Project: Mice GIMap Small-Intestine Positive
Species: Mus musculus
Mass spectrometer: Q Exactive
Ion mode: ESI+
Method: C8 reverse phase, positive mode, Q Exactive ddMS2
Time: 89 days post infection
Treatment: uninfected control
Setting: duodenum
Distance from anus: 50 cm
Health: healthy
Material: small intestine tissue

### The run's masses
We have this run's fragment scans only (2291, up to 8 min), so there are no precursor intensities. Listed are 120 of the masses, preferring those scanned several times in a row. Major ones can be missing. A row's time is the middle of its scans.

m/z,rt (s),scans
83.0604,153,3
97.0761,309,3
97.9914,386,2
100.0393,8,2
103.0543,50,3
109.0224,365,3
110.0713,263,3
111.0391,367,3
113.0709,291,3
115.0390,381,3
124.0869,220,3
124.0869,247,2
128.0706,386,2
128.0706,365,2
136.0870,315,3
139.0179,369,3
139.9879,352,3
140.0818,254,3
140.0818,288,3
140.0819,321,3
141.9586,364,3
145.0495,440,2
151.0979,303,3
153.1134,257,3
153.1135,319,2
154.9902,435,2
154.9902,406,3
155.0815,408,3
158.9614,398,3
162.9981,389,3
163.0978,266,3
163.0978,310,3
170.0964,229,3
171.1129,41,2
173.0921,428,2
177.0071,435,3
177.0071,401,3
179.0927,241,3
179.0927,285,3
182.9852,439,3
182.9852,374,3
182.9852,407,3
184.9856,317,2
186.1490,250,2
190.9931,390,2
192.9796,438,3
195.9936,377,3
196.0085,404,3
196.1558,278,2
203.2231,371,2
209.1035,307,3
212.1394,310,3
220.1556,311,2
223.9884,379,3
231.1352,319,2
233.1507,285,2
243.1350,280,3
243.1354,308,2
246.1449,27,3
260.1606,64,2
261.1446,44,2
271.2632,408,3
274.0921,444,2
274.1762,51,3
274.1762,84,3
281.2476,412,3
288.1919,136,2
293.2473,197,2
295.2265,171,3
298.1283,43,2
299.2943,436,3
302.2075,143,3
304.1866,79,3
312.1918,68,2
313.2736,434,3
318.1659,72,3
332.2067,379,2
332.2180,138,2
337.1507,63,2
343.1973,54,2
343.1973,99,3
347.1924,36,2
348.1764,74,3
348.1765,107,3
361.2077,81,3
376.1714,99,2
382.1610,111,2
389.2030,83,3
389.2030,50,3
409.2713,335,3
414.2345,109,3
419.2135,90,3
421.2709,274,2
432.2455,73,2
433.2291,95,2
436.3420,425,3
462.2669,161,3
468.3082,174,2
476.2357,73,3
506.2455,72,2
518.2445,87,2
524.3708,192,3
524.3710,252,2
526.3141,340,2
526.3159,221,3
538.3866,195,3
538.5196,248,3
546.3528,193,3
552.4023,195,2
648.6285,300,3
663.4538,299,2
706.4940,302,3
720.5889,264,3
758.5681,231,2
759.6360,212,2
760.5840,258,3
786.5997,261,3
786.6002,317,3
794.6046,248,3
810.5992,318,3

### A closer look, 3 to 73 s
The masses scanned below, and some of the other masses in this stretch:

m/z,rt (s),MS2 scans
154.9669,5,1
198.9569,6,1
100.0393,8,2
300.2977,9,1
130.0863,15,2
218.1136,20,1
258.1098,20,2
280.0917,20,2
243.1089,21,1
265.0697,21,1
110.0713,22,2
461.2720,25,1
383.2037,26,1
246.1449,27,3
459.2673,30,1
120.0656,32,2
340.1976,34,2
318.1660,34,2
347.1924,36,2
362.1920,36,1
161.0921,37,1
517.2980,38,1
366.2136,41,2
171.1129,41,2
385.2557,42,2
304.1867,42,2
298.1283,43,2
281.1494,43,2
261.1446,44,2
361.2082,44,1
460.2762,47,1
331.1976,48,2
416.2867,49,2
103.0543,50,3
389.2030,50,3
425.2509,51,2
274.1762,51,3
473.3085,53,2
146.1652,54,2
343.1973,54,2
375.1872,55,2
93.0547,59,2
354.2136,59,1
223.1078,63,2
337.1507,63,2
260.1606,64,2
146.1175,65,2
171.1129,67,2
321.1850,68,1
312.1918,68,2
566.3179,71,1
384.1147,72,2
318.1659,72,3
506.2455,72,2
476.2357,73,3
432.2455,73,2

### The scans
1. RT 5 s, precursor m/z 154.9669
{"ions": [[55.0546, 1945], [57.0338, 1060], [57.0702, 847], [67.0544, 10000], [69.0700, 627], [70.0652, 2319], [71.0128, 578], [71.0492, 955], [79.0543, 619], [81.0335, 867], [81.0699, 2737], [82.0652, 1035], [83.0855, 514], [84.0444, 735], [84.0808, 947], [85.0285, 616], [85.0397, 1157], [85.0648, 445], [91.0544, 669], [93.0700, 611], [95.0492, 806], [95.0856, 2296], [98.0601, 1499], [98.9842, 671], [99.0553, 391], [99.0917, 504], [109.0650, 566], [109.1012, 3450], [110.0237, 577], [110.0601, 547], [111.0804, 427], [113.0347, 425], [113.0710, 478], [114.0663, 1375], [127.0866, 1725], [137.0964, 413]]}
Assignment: Not annotated.

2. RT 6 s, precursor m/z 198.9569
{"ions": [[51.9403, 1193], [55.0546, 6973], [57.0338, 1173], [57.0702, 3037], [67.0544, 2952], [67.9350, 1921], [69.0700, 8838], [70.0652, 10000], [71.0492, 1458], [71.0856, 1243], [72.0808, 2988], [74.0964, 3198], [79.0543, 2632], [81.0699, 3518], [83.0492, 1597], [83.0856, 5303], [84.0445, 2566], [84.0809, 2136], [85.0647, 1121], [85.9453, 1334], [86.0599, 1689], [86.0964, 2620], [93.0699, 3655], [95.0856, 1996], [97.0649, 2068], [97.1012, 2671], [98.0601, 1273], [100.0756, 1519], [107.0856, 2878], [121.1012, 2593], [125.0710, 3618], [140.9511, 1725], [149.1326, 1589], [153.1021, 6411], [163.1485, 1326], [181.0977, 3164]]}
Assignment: No confident match or formula.

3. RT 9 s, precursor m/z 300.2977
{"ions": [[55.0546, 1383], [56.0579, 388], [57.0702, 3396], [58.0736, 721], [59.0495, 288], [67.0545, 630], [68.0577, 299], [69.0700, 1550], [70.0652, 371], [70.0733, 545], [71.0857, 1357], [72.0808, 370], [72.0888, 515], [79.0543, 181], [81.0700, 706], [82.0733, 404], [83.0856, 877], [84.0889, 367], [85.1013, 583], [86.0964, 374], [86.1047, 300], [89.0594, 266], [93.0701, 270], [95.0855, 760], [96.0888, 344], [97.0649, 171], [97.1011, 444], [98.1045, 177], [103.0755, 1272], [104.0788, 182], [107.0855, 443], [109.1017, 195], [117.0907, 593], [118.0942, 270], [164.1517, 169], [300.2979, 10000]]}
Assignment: By mass alone: 97.1011 C7H13+, 97.0649 C6H9O+, 95.0855 C7H11+, 93.0701 C7H9+, 89.0594 C4H9O2+, 86.0964 C5H12N+, 85.1013 C6H13+, 83.0856 C6H11+, 81.0700 C6H9+, 79.0543 C6H7+, 72.0808 C4H10N+, 71.0857 C5H11+, 70.0652 C4H8N+, 69.0700 C5H9+, 67.0545 C5H7+, 59.0495 C3H7O+, 57.0702 C4H9+, 55.0546 C4H7+.

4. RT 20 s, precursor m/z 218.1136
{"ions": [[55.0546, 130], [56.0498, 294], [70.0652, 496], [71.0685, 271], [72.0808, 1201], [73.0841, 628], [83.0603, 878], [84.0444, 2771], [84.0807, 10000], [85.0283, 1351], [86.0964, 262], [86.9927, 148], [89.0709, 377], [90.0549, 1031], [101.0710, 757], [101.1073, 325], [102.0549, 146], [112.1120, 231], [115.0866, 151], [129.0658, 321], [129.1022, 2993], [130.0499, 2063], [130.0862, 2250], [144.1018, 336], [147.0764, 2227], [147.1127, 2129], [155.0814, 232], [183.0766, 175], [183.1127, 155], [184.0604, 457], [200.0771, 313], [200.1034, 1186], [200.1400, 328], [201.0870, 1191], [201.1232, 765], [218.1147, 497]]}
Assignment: [M+H]+ of C8H15N3O4; a weak lead is Alanyl-l-glutamine, CC(N)C(=O)NC(CCC(N)=O)C(=O)O or something close to it. Class: Carboxylic acids and derivatives.
Structure candidates for C8H15N3O4 [M+H]+, most likely first:
- 0.43 Alanyl-l-glutamine, CC(N)C(=O)NC(CCC(N)=O)C(=O)O
- 0.57 not listed
Peaks:
- m/z 70.0652 C4H8N+ (loss of C4H8N2O4)
- m/z 72.0808 C4H10N+ (loss of C4H6N2O4)
- m/z 83.0603 C4H7N2+ (loss of C4H9NO4)
- m/z 84.0444 C4H6NO+ (loss of C4H10N2O3)
- m/z 84.0807 C5H10N+ (loss of C3H6N2O4)
- m/z 85.0283 C4H5O2+ (loss of C4H11N3O2)
- m/z 90.0549 C3H8NO2+ (loss of C5H8N2O2)
- m/z 101.0710 C4H9N2O+ (loss of C4H7NO3)
- m/z 129.1022 C6H13N2O+ (loss of C2H3NO3)
- m/z 130.0499 C5H8NO3+ (loss of C3H8N2O)
- m/z 130.0862 C6H12NO2+ (loss of C2H4N2O2)
- m/z 147.0764 C5H11N2O3+ (loss of C3H5NO)
- m/z 147.1127 C6H15N2O2+ (loss of C2HNO2)
- m/z 200.1034 C8H14N3O3+ (loss of H2O)
- m/z 201.0870 C8H13N2O4+ (loss of NH3)
- m/z 218.1147 C8H16N3O4+ (precursor)

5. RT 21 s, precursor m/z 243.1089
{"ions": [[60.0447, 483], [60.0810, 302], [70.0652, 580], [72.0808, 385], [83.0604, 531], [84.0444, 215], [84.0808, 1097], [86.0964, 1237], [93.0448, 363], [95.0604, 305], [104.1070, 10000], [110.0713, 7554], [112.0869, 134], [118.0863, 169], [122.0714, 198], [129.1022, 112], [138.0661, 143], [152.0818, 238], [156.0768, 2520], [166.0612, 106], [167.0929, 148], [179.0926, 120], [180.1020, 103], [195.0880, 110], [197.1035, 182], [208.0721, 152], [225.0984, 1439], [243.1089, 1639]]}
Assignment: Composition C9H15N4O4+; not identified further. Class: Carboxylic acids and derivatives.
Peaks:
- m/z 60.0447 C2H6NO+ (loss of C7H9N3O3)
- m/z 70.0652 C4H8N+ (loss of C5H7N3O4)
- m/z 83.0604 C4H7N2+ (loss of C5H8N2O4)
- m/z 84.0808 C5H10N+ (loss of C4H5N3O4)
- m/z 86.0964 C5H12N+ (loss of C4H3N3O4)
- m/z 110.0713 C5H8N3+ (loss of C4H7NO4)
- m/z 156.0768 C6H10N3O2+ (loss of C3H5NO2)
- m/z 225.0984 C9H13N4O3+ (loss of H2O)
- m/z 243.1089 C9H15N4O4+ (precursor)

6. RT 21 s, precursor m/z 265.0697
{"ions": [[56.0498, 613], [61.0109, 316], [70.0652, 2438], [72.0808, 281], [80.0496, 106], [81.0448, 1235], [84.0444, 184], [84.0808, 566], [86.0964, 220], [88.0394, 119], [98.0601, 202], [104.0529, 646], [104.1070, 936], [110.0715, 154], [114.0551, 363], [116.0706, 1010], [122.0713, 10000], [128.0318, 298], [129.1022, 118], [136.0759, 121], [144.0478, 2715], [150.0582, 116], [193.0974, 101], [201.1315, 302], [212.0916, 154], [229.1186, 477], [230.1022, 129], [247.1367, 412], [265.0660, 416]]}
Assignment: C9H14KN4O3+; most likely C9H14N4O3 as [M+K]+. No structure assigned. Class: Carboxylic acids and derivatives. This ion alone may not settle the call.
Peaks:
- m/z 56.0498 C3H6N+
- m/z 70.0652 C4H8N+ (loss of C5H6KN3O3)
- m/z 81.0448 C4H5N2+ (loss of C5H9KN2O3)
- m/z 84.0808 C5H10N+ (loss of C4H4KN3O3)
- m/z 116.0706 C5H10NO2+ (loss of C4H4KN3O)
- m/z 122.0713 C6H8N3+ (loss of C3H6KNO3)

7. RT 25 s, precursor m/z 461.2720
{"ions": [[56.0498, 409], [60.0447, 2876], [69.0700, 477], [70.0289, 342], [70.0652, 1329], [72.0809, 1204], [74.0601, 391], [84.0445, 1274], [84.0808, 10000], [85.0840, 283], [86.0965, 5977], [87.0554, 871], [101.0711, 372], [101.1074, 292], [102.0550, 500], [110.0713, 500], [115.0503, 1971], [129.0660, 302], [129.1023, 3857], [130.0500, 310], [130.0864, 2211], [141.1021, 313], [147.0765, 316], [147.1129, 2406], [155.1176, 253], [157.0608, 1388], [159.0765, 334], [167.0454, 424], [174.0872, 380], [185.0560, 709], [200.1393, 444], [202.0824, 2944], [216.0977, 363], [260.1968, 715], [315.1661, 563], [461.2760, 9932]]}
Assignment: By mass alone: 157.0608 C6H9N2O3+, 147.1129 C6H15N2O2+, 130.0864 C6H12NO2+, 129.1023 C6H13N2O+, 115.0503 C4H7N2O2+, 110.0713 C5H8N3+, 87.0554 C3H7N2O+, 86.0965 C5H12N+, 84.0808 C5H10N+, 84.0445 C4H6NO+, 72.0809 C4H10N+, 70.0652 C4H8N+, 60.0447 C2H6NO+. Possible markers: 84.0808 (lysine or pipecolate immonium). Tentative formulas, best first: C19H37N6O7+, score 0.44.

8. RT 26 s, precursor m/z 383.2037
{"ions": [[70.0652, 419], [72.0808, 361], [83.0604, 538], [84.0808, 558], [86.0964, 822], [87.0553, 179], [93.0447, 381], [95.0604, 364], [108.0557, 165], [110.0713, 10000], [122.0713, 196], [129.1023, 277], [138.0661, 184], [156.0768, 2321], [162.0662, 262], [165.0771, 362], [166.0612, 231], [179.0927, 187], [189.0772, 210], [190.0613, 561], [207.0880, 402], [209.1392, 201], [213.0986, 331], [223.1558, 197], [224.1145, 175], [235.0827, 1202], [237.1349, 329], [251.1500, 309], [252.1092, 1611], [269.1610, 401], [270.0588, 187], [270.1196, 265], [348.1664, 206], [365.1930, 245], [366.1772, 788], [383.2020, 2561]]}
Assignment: [M+H]+ of C16H26N6O5; a weak lead is CC(C)CC(NC(=O)C(CC(N)=O)NC(=O)C(N)Cc1cnc[nH]1)C(=O)O or something close to it. Class: Polypeptides.
Peaks:
- m/z 70.0652 C4H8N+
- m/z 83.0604 C4H7N2+
- m/z 84.0808 C5H10N+
- m/z 86.0964 C5H12N+
- m/z 110.0713 C5H8N3+
- m/z 156.0768 C6H10N3O2+
- m/z 190.0613 C9H8N3O2+ (loss of C7H19N3O3)
- m/z 207.0880 C9H11N4O2+ (loss of C7H16N2O3)
- m/z 235.0827 C10H11N4O3+ (loss of C6H16N2O2)
- m/z 252.1092 C10H14N5O3+ (loss of C6H13NO2)
- m/z 269.1610 C12H21N4O3+ (loss of C4H6N2O2)
- m/z 366.1772 C16H24N5O5+ (loss of NH3)
- m/z 383.2020 C16H27N6O5+ (precursor)

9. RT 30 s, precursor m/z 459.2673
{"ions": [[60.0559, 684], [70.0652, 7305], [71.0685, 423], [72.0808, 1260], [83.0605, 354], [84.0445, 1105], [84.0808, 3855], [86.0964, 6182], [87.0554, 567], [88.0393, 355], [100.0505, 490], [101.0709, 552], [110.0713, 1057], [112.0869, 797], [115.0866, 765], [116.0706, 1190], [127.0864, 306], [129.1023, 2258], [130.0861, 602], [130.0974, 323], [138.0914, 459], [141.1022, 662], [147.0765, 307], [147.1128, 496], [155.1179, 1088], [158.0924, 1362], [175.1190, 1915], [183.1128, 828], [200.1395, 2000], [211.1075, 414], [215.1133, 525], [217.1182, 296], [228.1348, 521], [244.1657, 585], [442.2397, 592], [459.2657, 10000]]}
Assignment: C18H35N8O6+; most likely C18H34N8O6 as [M+H]+. No structure assigned. Class: Polypeptides. This scan alone may not settle the call.
Structure candidates for C18H34N8O6 [M+H]+, most likely first:
- 0.10 CC(C)CC(NC(=O)C(N)CC(N)=O)C(=O)NCC(=O)NC(CCCNC(=N)N)C(=O)O (in silico)
- 0.90 not listed
Peaks:
- m/z 70.0652 C4H8N+
- m/z 72.0808 C4H10N+
- m/z 83.0605 C4H7N2+
- m/z 84.0445 C4H6NO+
- m/z 84.0808 C5H10N+
- m/z 86.0964 C5H12N+
- m/z 87.0554 C3H7N2O+
- m/z 88.0393 C3H6NO2+
- m/z 100.0505 C3H6N3O+
- m/z 101.0709 C4H9N2O+
- m/z 110.0713 C5H8N3+
- m/z 112.0869 C5H10N3+
- m/z 115.0866 C5H11N2O+
- m/z 116.0706 C5H10NO2+
- m/z 127.0864 C6H11N2O+
- m/z 129.1023 C6H13N2O+
- m/z 130.0861 C6H12NO2+
- m/z 130.0974 C5H12N3O+
- m/z 138.0914 C8H12NO+
- m/z 141.1022 C7H13N2O+
- m/z 147.0765 C5H11N2O3+
- m/z 147.1128 C6H15N2O2+
- m/z 155.1179 C8H15N2O+
- m/z 158.0924 C6H12N3O2+
- m/z 175.1190 C6H15N4O2+
- m/z 183.1128 C9H15N2O2+
- m/z 200.1395 C9H18N3O2+
- m/z 211.1075 C10H15N2O3+
- m/z 215.1133 C8H15N4O3+
- m/z 217.1182 C9H17N2O4+
- m/z 228.1348 C10H18N3O3+
- m/z 244.1657 C11H22N3O3+
- m/z 442.2397 C18H32N7O6+ (loss of NH3)
- m/z 459.2657 C18H35N8O6+ (precursor)

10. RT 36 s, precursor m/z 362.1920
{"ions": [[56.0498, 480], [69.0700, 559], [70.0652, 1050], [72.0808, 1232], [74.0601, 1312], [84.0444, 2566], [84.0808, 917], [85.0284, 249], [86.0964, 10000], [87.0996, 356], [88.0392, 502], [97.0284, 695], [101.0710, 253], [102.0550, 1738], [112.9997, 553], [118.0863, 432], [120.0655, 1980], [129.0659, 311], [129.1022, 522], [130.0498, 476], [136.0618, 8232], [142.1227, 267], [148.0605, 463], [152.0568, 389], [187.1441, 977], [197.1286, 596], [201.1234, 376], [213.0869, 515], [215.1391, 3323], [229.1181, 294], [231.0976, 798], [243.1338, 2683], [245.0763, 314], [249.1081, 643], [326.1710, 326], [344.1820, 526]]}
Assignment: [M+H]+ of C15H27N3O7; a weak lead is Ile-Glu-Thr, CCC(C)C(N)C(=O)NC(CCC(=O)O)C(=O)NC(C(=O)O)C(C)O or something close to it. Class: Polypeptides.
Structure candidates for C15H27N3O7 [M+H]+, most likely first:
- 0.42 Ile-Glu-Thr, CCC(C)C(N)C(=O)NC(CCC(=O)O)C(=O)NC(C(=O)O)C(C)O
- 0.07 Leu-Glu-Thr, CC(C)CC(N)C(=O)NC(CCC(=O)O)C(=O)NC(C(=O)O)C(C)O
- 0.51 not listed
Peaks:
- m/z 56.0498 C3H6N+
- m/z 69.0700 C5H9+
- m/z 70.0652 C4H8N+
- m/z 72.0808 C4H10N+
- m/z 74.0601 C3H8NO+
- m/z 84.0444 C4H6NO+
- m/z 84.0808 C5H10N+
- m/z 86.0964 C5H12N+
- m/z 88.0392 C3H6NO2+
- m/z 97.0284 C5H5O2+
- m/z 102.0550 C4H8NO2+
- m/z 118.0863 C5H12NO2+
- m/z 120.0655 C4H10NO3+
- m/z 129.1022 C6H13N2O+
- m/z 130.0498 C5H8NO3+
- m/z 148.0605 C5H10NO4+
- m/z 187.1441 C9H19N2O2+ (loss of C6H9NO5)
- m/z 197.1286 C10H17N2O2+ (loss of C5H11NO5)
- m/z 213.0869 C9H13N2O4+ (loss of C6H15NO3)
- m/z 215.1391 C10H19N2O3+ (loss of C5H9NO4)
- m/z 231.0976 C9H15N2O5+ (loss of C6H13NO2)
- m/z 243.1338 C11H19N2O4+ (loss of C4H9NO3)
- m/z 249.1081 C9H17N2O6+ (loss of C6H11NO)
- m/z 344.1820 C15H26N3O6+ (loss of H2O)

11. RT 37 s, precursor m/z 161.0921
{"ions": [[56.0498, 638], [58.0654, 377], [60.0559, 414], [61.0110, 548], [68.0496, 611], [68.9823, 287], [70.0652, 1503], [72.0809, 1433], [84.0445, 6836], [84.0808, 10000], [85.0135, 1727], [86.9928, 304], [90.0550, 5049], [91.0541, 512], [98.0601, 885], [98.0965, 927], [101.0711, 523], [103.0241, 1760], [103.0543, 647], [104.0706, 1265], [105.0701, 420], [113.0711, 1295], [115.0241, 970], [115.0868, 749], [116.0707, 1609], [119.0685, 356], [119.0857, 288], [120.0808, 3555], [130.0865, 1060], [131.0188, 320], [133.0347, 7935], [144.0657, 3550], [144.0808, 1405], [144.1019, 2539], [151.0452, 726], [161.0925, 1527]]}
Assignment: C6H13N2O3+; most likely C6H12N2O3 as [M+H]+. No structure assigned.
Peaks:
- m/z 56.0498 C3H6N+ (loss of C3H7NO3)
- m/z 68.0496 C4H6N+ (loss of C2H7NO3)
- m/z 70.0652 C4H8N+ (loss of C2H5NO3)
- m/z 72.0809 C4H10N+ (loss of C2H3NO3)
- m/z 84.0445 C4H6NO+ (loss of C2H7NO2)
- m/z 84.0808 C5H10N+ (loss of CH3NO3)
- m/z 90.0550 C3H8NO2+ (loss of C3H5NO)
- m/z 98.0601 C5H8NO+ (loss of CH5NO2)
- m/z 101.0711 C4H9N2O+ (loss of C2H4O2)
- m/z 104.0706 C4H10NO2+ (loss of C2H3NO)
- m/z 113.0711 C5H9N2O+ (loss of CH4O2)
- m/z 115.0868 C5H11N2O+ (loss of CH2O2)
- m/z 116.0707 C5H10NO2+ (loss of CH3NO)
- m/z 144.0657 C6H10NO3+ (loss of NH3)
- m/z 161.0925 C6H13N2O3+ (precursor)

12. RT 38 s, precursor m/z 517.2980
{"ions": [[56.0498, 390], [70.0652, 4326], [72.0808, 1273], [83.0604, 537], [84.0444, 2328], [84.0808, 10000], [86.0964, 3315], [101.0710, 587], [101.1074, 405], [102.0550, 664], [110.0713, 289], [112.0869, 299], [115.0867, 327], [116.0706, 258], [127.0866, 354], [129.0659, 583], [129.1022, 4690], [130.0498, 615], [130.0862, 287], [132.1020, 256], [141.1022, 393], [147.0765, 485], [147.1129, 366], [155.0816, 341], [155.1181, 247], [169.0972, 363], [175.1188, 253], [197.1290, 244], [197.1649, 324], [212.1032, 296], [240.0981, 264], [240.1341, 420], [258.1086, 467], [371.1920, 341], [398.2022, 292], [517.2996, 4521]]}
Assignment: Ion formula probably C22H41N6O8+.
Peaks:
- m/z 70.0652 C4H8N+
- m/z 72.0808 C4H10N+
- m/z 83.0604 C4H7N2+
- m/z 84.0444 C4H6NO+
- m/z 84.0808 C5H10N+
- m/z 86.0964 C5H12N+
- m/z 101.0710 C4H9N2O+
- m/z 101.1074 C5H13N2+
- m/z 102.0550 C4H8NO2+
- m/z 129.0659 C5H9N2O2+
- m/z 129.1022 C6H13N2O+
- m/z 130.0498 C5H8NO3+
- m/z 147.0765 C5H11N2O3+
- m/z 240.1341 C11H18N3O3+
- m/z 258.1086 C10H16N3O5+
- m/z 517.2996 C22H41N6O8+ (precursor)

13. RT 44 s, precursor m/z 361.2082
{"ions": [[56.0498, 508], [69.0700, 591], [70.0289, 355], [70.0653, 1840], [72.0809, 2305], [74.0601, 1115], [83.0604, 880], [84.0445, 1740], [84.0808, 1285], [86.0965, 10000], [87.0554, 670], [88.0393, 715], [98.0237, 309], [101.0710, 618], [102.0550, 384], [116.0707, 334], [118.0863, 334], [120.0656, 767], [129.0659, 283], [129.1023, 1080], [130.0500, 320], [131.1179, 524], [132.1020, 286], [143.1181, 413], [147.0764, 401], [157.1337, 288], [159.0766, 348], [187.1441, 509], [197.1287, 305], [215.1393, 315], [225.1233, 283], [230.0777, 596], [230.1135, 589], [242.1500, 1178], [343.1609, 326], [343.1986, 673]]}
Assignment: [M+H]+ of C15H28N4O6; a weak lead is Ile-Gln-Thr, CCC(C)C(N)C(=O)NC(CCC(N)=O)C(=O)NC(C(=O)O)C(C)O or something close to it.
Structure candidates for C15H28N4O6 [M+H]+, most likely first:
- 0.25 Ile-Gln-Thr, CCC(C)C(N)C(=O)NC(CCC(N)=O)C(=O)NC(C(=O)O)C(C)O
- 0.07 Leu-Gln-Thr, CC(C)CC(N)C(=O)NC(CCC(N)=O)C(=O)NC(C(=O)O)C(C)O
- 0.68 not listed
Peaks:
- m/z 56.0498 C3H6N+
- m/z 69.0700 C5H9+
- m/z 70.0653 C4H8N+
- m/z 72.0809 C4H10N+
- m/z 74.0601 C3H8NO+
- m/z 83.0604 C4H7N2+
- m/z 84.0445 C4H6NO+
- m/z 84.0808 C5H10N+
- m/z 86.0965 C5H12N+
- m/z 87.0554 C3H7N2O+
- m/z 88.0393 C3H6NO2+
- m/z 101.0710 C4H9N2O+
- m/z 120.0656 C4H10NO3+
- m/z 129.1023 C6H13N2O+
- m/z 131.1179 C6H15N2O+
- m/z 143.1181 C7H15N2O+
- m/z 147.0764 C5H11N2O3+
- m/z 187.1441 C9H19N2O2+ (loss of C6H10N2O4)
- m/z 230.0777 C8H12N3O5+ (loss of C7H17NO)
- m/z 230.1135 C9H16N3O4+ (loss of C6H13NO2)
- m/z 242.1500 C11H20N3O3+ (loss of C4H9NO3)
- m/z 343.1986 C15H27N4O5+ (loss of H2O)

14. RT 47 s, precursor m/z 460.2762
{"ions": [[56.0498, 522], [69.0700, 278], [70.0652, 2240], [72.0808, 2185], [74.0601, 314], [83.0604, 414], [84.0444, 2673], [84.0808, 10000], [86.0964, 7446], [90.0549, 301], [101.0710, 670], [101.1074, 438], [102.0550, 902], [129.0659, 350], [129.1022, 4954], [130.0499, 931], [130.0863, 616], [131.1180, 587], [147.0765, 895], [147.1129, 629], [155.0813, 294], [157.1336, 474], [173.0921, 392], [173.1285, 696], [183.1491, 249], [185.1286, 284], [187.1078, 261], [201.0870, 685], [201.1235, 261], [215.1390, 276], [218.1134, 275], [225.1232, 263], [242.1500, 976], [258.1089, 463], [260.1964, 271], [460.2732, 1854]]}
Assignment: By mass alone: 173.1285 C8H17N2O2+, 147.1129 C6H15N2O2+, 147.0765 C5H11N2O3+, 131.1180 C6H15N2O+, 130.0863 C6H12NO2+, 130.0499 C5H8NO3+, 129.1022 C6H13N2O+, 102.0550 C4H8NO2+, 101.0710 C4H9N2O+, 86.0964 C5H12N+, 84.0808 C5H10N+, 84.0444 C4H6NO+, 72.0808 C4H10N+, 70.0652 C4H8N+, 56.0498 C3H6N+. Possible markers: 86.0964 (leucine or isoleucine immonium), 84.0808 (lysine or pipecolate immonium), 84.0444 (glutamate or glutamine fragment). Tentative formulas, best first: C20H38N5O7+, score 0.32.

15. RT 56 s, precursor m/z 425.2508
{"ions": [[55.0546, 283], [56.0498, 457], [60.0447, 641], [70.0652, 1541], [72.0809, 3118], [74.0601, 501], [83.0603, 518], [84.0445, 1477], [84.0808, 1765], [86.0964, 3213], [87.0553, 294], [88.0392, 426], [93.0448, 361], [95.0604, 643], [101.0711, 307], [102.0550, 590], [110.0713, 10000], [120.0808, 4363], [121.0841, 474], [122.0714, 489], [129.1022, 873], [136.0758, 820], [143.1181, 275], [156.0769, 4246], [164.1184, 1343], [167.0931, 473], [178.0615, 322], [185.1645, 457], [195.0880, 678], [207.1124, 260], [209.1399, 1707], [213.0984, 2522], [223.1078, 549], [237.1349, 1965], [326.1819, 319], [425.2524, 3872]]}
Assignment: Ion formula probably C19H33N6O5+.
Peaks:
- m/z 56.0498 C3H6N+
- m/z 60.0447 C2H6NO+
- m/z 70.0652 C4H8N+
- m/z 72.0809 C4H10N+
- m/z 74.0601 C3H8NO+
- m/z 83.0603 C4H7N2+
- m/z 84.0445 C4H6NO+
- m/z 84.0808 C5H10N+
- m/z 86.0964 C5H12N+
- m/z 88.0392 C3H6NO2+
- m/z 95.0604 C5H7N2+
- m/z 102.0550 C4H8NO2+
- m/z 110.0713 C5H8N3+
- m/z 120.0808 C8H10N+
- m/z 122.0714 C6H8N3+
- m/z 129.1022 C6H13N2O+
- m/z 136.0758 C8H10NO+
- m/z 156.0769 C6H10N3O2+
- m/z 164.1184 C9H14N3+
- m/z 167.0931 C7H11N4O+
- m/z 185.1645 C10H21N2O+
- m/z 195.0880 C8H11N4O2+
- m/z 209.1399 C10H17N4O+
- m/z 213.0984 C8H13N4O3+
- m/z 223.1078 C11H15N2O3+
- m/z 237.1349 C11H17N4O2+ (loss of C8H16N2O3)
- m/z 425.2524 C19H33N6O5+ (precursor)

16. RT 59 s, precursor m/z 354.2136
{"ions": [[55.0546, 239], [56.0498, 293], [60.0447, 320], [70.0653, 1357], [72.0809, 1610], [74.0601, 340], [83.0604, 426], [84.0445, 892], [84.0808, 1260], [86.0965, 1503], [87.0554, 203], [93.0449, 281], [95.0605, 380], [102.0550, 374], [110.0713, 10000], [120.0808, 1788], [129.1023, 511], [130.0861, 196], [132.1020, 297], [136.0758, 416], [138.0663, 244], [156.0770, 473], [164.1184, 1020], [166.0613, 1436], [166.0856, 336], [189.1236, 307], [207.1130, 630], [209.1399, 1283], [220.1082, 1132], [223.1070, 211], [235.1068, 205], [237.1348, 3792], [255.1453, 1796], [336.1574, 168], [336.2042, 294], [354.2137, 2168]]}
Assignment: C16H28N5O4+; most likely C16H27N5O4 as [M+H]+. No structure assigned. Class: Polypeptides.
Peaks:
- m/z 70.0653 C4H8N+
- m/z 72.0809 C4H10N+
- m/z 83.0604 C4H7N2+
- m/z 84.0445 C4H6NO+
- m/z 84.0808 C5H10N+
- m/z 86.0965 C5H12N+
- m/z 110.0713 C5H8N3+
- m/z 120.0808 C8H10N+
- m/z 129.1023 C6H13N2O+
- m/z 136.0758 C8H10NO+
- m/z 156.0770 C6H10N3O2+ (loss of C10H18N2O2)
- m/z 164.1184 C9H14N3+ (loss of C7H14N2O4)
- m/z 166.0613 C7H8N3O2+ (loss of C9H20N2O2)
- m/z 207.1130 C11H15N2O2+ (loss of C5H13N3O2)
- m/z 209.1399 C10H17N4O+ (loss of C6H11NO3)
- m/z 220.1082 C11H14N3O2+ (loss of C5H14N2O2)
- m/z 237.1348 C11H17N4O2+ (loss of C5H11NO2)
- m/z 255.1453 C11H19N4O3+ (loss of C5H9NO)
- m/z 354.2137 C16H28N5O4+ (precursor)

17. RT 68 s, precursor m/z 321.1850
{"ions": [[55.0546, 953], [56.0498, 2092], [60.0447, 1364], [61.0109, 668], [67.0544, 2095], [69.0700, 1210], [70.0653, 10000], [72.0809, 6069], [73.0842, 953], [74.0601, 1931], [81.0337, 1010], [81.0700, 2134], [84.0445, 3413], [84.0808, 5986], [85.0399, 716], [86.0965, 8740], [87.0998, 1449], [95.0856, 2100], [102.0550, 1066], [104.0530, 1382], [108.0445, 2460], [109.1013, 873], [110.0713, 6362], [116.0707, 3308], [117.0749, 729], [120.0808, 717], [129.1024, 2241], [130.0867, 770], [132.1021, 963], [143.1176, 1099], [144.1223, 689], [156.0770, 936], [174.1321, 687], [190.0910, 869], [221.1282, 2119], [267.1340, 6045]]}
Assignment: By mass alone: 143.1176 C7H15N2O+, 132.1021 C6H14NO2+, 130.0867 C6H12NO2+, 129.1024 C6H13N2O+, 120.0808 C8H10N+, 116.0707 C5H10NO2+, 110.0713 C5H8N3+, 109.1013 C8H13+, 108.0445 C6H6NO+, 102.0550 C4H8NO2+, 95.0856 C7H11+, 86.0965 C5H12N+, 85.0399 C3H5N2O+, 84.0808 C5H10N+, 84.0445 C4H6NO+, 81.0700 C6H9+, 81.0337 C5H5O+, 74.0601 C3H8NO+, 72.0809 C4H10N+, 70.0653 C4H8N+, 69.0700 C5H9+, 67.0544 C5H7+, 60.0447 C2H6NO+, 56.0498 C3H6N+, 55.0546 C4H7+. Possible markers: 110.0713 (histidine immonium), 86.0965 (leucine or isoleucine immonium), 84.0808 (lysine or pipecolate immonium).

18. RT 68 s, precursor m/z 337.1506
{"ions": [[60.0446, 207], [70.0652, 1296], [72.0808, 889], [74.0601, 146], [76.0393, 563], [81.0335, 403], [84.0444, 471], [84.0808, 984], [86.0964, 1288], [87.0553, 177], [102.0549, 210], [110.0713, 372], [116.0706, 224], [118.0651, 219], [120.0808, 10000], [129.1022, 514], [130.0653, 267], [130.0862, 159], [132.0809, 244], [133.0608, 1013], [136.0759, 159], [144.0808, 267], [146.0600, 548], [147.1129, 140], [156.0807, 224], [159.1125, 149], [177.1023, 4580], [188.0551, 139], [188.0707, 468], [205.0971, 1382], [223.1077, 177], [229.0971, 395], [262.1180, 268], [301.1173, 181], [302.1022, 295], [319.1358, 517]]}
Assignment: [M+H]+ of C15H20N4O5; a weak lead is NCC(=O)NC(Cc1ccccc1)C(=O)NCC(=O)NCC(=O)O or something close to it. Class: Polypeptides.
Peaks:
- m/z 70.0652 C4H8N+
- m/z 72.0808 C4H10N+
- m/z 76.0393 C2H6NO2+
- m/z 81.0335 C5H5O+
- m/z 84.0444 C4H6NO+
- m/z 84.0808 C5H10N+
- m/z 86.0964 C5H12N+
- m/z 120.0808 C8H10N+
- m/z 129.1022 C6H13N2O+
- m/z 133.0608 C4H9N2O3+
- m/z 146.0600 C9H8NO+ (loss of C6H13N3O4)
- m/z 177.1023 C10H13N2O+ (loss of C5H8N2O4)
- m/z 188.0707 C11H10NO2+ (loss of C4H11N3O3)
- m/z 205.0971 C11H13N2O2+ (loss of C4H8N2O3)

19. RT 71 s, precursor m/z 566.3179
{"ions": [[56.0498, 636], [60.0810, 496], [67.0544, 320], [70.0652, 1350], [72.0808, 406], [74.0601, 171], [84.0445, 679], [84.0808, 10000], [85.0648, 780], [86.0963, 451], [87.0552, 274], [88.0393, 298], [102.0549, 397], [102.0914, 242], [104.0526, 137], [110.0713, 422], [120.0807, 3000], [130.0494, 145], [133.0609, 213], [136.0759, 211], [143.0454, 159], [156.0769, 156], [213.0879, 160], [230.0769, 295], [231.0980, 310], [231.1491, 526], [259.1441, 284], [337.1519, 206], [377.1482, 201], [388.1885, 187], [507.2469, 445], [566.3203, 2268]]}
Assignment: By mass alone: 120.0807 C8H10N+, 85.0648 C5H9O+, 84.0808 C5H10N+, 84.0445 C4H6NO+, 70.0652 C4H8N+, 56.0498 C3H6N+. Possible markers: 120.0807 (phenylalanine immonium), 84.0808 (lysine or pipecolate immonium).

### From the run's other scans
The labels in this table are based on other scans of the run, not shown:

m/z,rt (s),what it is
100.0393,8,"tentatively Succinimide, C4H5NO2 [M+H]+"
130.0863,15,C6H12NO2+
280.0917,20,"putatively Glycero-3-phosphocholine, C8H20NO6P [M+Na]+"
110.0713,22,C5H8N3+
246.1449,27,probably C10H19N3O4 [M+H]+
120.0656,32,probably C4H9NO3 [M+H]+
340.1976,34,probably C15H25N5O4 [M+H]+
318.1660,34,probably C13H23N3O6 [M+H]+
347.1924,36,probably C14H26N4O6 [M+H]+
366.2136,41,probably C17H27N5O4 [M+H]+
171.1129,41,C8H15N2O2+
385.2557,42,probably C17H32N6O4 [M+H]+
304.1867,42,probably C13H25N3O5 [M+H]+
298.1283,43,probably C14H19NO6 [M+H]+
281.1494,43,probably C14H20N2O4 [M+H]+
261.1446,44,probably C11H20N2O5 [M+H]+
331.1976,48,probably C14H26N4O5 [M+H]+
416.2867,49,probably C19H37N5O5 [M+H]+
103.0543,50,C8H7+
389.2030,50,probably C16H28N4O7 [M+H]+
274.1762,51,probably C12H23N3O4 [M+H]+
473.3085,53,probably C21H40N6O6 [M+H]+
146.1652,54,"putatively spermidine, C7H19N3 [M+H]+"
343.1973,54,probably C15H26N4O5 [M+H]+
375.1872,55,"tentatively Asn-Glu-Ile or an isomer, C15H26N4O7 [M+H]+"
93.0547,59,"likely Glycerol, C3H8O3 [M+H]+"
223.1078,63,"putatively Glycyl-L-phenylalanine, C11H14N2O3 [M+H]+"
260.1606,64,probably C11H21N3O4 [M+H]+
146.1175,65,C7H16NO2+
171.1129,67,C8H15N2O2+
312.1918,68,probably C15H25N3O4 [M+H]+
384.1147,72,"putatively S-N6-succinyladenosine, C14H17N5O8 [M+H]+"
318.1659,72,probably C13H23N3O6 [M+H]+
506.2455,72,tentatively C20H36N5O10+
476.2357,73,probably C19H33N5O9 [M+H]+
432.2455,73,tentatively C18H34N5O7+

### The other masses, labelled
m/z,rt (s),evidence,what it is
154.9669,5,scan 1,no label
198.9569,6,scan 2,no label
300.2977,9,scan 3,no label
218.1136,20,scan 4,"tentatively Alanyl-l-glutamine or an isomer, C8H15N3O4 [M+H]+"
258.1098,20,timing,probably [M+H]+ of the molecule that gives 280.0917 (putatively Glycero-3-phosphocholine)
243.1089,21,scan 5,C9H15N4O4+
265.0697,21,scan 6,probably C9H14N4O3 [M+K]+
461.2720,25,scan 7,no label
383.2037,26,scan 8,"tentatively CC(C)CC(NC(=O)C(CC(N)=O)NC(=O)C(N)Cc1cnc[nH]1)C(=O)O or an isomer, C16H26N6O5 [M+H]+"
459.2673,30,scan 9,probably C18H34N8O6 [M+H]+
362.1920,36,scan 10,"tentatively Ile-Glu-Thr or an isomer, C15H27N3O7 [M+H]+"
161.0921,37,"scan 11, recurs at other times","probably C6H12N2O3 [M+H]+ (perhaps background, or a peak's tail)"
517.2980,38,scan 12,tentatively C22H41N6O8+
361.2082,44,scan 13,"tentatively Ile-Gln-Thr or an isomer, C15H28N4O6 [M+H]+"
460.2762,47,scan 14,no label
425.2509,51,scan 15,tentatively C19H33N6O5+
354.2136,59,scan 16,probably C16H27N5O4 [M+H]+
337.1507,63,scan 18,"tentatively NCC(=O)NC(Cc1ccccc1)C(=O)NCC(=O)NCC(=O)O or an isomer, C15H20N4O5 [M+H]+"
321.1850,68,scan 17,no label
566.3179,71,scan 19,no label

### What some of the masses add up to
- At 20 s, 2 masses probably come from one molecule, putatively Glycero-3-phosphocholine (C8H20NO6P): 280.0917 [M+Na]+ and 258.1098 [M+H]+.